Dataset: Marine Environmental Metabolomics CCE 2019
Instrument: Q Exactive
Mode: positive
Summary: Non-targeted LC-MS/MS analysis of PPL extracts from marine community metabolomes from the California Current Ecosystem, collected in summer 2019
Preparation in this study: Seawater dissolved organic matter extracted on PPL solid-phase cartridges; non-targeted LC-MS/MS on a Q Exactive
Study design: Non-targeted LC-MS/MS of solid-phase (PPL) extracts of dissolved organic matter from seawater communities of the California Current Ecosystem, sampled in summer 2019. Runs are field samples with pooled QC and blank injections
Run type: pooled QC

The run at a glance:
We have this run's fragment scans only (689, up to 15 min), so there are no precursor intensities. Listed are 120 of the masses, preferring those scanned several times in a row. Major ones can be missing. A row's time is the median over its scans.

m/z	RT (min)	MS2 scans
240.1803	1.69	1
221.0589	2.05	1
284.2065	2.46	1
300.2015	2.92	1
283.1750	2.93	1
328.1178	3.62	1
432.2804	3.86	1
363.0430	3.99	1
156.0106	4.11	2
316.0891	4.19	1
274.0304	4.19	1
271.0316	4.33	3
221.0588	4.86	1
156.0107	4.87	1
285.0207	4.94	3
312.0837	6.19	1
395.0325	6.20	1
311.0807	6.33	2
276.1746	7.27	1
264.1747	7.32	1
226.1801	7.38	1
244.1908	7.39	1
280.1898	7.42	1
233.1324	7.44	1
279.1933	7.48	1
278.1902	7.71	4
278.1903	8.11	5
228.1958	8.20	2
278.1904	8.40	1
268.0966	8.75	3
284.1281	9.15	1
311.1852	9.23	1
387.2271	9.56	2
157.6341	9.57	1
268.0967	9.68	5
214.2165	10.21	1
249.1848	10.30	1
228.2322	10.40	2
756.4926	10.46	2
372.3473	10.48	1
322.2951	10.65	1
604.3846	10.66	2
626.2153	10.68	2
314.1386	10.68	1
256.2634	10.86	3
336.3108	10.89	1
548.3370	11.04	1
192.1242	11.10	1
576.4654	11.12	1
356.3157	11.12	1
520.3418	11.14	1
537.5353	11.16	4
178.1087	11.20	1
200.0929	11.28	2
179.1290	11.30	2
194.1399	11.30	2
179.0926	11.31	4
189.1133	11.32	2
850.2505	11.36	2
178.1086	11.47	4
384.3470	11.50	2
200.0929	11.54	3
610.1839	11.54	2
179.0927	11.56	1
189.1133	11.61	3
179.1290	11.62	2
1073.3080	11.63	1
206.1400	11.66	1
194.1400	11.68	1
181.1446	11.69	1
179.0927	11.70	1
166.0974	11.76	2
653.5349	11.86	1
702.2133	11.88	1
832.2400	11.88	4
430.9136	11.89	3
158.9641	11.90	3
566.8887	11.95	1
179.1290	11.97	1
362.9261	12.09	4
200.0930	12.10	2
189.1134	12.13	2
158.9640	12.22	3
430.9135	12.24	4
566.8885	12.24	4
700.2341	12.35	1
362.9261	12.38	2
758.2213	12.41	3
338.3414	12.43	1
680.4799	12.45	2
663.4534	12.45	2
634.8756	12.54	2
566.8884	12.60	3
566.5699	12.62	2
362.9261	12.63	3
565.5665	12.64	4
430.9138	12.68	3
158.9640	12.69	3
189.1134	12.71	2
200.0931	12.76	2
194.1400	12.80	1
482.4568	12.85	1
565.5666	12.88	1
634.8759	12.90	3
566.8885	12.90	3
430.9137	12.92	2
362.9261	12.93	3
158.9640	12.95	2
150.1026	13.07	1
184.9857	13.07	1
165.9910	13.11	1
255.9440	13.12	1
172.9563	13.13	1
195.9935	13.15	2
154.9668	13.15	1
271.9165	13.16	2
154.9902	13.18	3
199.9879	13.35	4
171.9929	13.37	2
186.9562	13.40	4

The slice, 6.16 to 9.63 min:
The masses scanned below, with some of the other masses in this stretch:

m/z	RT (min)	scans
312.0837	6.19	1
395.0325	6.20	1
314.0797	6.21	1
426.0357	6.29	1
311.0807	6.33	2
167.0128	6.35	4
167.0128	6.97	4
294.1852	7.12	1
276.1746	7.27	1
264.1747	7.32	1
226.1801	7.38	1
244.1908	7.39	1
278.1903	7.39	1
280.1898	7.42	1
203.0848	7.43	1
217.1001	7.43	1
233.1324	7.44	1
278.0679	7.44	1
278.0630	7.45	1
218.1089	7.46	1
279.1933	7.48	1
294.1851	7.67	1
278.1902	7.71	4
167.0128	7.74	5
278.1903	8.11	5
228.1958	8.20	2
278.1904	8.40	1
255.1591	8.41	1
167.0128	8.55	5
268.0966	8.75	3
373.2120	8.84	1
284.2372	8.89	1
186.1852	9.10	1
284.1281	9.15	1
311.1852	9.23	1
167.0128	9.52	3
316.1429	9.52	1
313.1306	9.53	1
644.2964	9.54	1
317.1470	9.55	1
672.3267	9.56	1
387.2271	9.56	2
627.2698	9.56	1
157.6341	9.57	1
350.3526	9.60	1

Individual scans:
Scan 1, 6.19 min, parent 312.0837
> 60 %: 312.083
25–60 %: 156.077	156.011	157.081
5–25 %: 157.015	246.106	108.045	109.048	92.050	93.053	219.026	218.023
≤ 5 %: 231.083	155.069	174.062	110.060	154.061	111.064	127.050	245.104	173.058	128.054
Tentatively Sulfadimethoxine, COc1cc(NS(=O)(=O)c2ccc(N)cc2)nc(OC)n1 or a related isomer (C12H14N4O4S, [M+H]+). The selected precursor is its M+1 isotope peak.

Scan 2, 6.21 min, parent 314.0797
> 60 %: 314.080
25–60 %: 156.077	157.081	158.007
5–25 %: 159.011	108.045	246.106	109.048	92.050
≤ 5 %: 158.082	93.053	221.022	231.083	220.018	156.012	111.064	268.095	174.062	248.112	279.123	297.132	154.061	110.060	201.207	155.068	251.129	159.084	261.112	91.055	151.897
Small ions: 156.077 C6H10N3O2+, 108.045 C6H6NO+, 92.050 C6H6N+.

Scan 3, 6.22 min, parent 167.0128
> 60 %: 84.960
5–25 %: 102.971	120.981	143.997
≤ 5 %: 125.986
Reads as inorganic or metal-containing ion.

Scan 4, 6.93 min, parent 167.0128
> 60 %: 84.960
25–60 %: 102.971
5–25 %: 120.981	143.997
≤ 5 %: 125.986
Reads as inorganic or metal-containing ion.

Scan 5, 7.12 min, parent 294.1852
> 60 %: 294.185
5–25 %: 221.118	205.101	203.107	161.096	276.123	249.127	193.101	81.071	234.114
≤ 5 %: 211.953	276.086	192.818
Tentative composition C20H24NO+. This ion alone may not settle the call.

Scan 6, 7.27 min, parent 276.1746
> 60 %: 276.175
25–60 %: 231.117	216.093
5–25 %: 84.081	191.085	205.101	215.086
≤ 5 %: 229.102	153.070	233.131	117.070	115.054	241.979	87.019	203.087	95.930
[M+H]+ of C20H21N, probably cyclobenzaprine, CN(C)CCC=C1c2ccccc2C=Cc2ccccc21.
Fragment ions:
276.175 precursor
231.117 C18H15+ (C2H7N lost)
216.093 C17H12+•
205.101 C16H13+ (*C=C1c2ccccc2C=Cc2ccccc21)
203.087 C16H11+ (*C=C1c2ccccc2C=Cc2ccccc21)
153.070 C12H9+
117.070 C9H9+
115.054 C9H7+
84.081 C5H10N+
Candidates for C20H21N [M+H]+, with the chance of each:
75% cyclobenzaprine, CN(C)CCC=C1c2ccccc2C=Cc2ccccc21
25% something else

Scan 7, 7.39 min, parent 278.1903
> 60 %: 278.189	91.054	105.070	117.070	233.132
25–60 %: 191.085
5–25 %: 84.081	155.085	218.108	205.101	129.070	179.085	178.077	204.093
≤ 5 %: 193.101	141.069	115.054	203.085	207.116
Tentative composition C20H24N+. A better scan would help confirm this.
Fragment ions:
278.189 precursor
155.085 C12H11+
129.070 C10H9+
117.070 C9H9+
105.070 C8H9+
91.054 C7H7+
84.081 C5H10N+

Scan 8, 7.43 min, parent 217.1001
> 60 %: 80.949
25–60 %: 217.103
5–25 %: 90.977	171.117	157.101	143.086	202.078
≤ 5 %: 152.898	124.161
Small ions: 143.086 C11H11+.

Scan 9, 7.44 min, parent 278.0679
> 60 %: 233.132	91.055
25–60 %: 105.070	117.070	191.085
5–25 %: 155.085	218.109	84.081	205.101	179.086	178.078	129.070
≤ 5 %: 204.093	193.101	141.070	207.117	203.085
Small ions: 129.070 C10H9+, 117.070 C9H9+, 105.070 C8H9+, 91.055 C7H7+, 84.081 C5H10N+. Commonly read as 91.055 (benzyl or tropylium), 84.081 (lysine or pipecolate immonium), though other structures fit.

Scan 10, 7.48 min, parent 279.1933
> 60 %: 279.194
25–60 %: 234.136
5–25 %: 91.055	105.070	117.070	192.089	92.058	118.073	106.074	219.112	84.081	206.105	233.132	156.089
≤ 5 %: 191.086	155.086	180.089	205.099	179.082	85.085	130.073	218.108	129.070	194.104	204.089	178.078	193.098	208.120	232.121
Tentative composition C20H24N+. The selected precursor is its M+1 isotope peak.

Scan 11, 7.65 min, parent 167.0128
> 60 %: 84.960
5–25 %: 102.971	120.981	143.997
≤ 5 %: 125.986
Reads as inorganic or metal-containing ion.

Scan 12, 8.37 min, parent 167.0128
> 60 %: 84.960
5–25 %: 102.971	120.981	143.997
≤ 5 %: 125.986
Reads as inorganic or metal-containing ion.

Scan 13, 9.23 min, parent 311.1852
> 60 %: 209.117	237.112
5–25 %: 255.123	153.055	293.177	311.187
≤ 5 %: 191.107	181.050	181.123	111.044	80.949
Ion C17H27O5+, likely [M+H]+ of C17H26O5; structure open.
Fragment ions:
311.187 precursor
293.177 C17H25O4+ (H2O lost)
255.123 C13H19O5+ (C4H8 lost)
237.112 C13H17O4+ (C4H10O lost)
209.117 C12H17O3+
191.107 C12H15O2+
153.055 C8H9O3+

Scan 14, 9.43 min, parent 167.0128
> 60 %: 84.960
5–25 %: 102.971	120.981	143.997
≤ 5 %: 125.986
Reads as inorganic or metal-containing ion.

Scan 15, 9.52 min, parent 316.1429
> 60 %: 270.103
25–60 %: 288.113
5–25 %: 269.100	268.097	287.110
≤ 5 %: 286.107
Neutral losses: C2H4 to 288.113, C2H6O to 270.103.

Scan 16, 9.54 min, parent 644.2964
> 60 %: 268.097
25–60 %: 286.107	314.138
Tentative composition C36H42N3O8+. This ion alone may not settle the call.
Fragment ions:
314.138 C18H20NO4+
286.107 C16H16NO4+
268.097 C16H14NO3+

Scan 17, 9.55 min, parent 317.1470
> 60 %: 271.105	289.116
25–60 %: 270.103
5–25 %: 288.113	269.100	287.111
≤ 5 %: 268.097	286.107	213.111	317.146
Neutral losses: C2H4 to 289.116, C2H6O to 271.105.

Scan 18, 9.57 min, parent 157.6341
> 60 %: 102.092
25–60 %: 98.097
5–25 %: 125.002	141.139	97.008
Unassigned.

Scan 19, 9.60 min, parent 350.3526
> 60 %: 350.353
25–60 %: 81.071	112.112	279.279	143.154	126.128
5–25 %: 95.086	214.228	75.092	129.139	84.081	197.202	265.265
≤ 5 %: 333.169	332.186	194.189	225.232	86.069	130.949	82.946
Tentatively CC(C)=CCCC(C)=CCCC(C)=CCNCCCNCCCCN or a related isomer (C22H43N3, [M+H]+).
Fragment ions:
350.353 precursor
279.279 C18H35N2+ (C4H9N lost)
265.265 C17H33N2+ (C5H11N lost)
214.228 C12H28N3+
197.202 C12H25N2+
143.154 C8H19N2+
129.139 C7H17N2+
126.128 C8H16N+
112.112 C7H14N+
95.086 C7H11+
84.081 C5H10N+
81.071 C6H9+
75.092 C3H11N2+

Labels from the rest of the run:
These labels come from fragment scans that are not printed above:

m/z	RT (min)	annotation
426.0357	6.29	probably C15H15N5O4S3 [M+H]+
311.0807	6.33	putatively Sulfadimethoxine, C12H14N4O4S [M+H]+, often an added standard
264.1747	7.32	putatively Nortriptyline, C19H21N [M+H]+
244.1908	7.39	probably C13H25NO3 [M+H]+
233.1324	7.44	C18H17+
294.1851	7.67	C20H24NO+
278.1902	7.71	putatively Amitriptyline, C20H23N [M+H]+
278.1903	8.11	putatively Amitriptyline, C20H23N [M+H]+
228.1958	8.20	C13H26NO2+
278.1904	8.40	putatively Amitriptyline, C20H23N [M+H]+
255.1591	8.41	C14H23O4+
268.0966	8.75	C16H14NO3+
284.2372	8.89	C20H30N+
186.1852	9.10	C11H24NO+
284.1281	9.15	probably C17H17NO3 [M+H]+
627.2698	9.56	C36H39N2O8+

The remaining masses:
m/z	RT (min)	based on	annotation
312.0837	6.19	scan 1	perhaps an isotope peak of C12H15N4O4S+
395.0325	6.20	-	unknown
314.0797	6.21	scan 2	unknown
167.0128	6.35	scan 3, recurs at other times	probably an inorganic or metal-containing ion (perhaps background, or a peak's tail)
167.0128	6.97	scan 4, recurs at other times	probably an inorganic or metal-containing ion (perhaps background, or a peak's tail)
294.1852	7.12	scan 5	tentatively C20H24NO+
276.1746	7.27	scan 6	likely cyclobenzaprine, C20H21N [M+H]+
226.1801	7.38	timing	probably [M+H-H2O]+ of the molecule that gives 244.1908 (C13H25NO3)
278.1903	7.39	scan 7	tentatively C20H24N+
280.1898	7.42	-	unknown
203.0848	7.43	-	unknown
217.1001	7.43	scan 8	unknown
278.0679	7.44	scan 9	unknown
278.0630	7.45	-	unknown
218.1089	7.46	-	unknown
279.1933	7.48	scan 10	perhaps an isotope peak of C20H24N+
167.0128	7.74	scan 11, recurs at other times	probably an inorganic or metal-containing ion (perhaps background, or a peak's tail)
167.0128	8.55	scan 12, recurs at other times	probably an inorganic or metal-containing ion (perhaps background, or a peak's tail)
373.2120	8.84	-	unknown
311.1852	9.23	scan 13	probably C17H26O5 [M+H]+
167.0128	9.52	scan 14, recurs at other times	probably an inorganic or metal-containing ion (perhaps background, or a peak's tail)
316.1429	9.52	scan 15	unknown
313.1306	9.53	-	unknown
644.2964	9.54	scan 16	tentatively C36H42N3O8+
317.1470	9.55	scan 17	unknown
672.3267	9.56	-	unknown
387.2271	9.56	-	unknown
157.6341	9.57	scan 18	unknown
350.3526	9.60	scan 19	tentatively CC(C)=CCCC(C)=CCCC(C)=CCNCCCNCCCCN or an isomer, C22H43N3 [M+H]+

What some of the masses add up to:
- At 7.39 min, 2 masses probably come from one molecule, C13H25NO3: 244.1908 [M+H]+ and 226.1801 [M+H-H2O]+.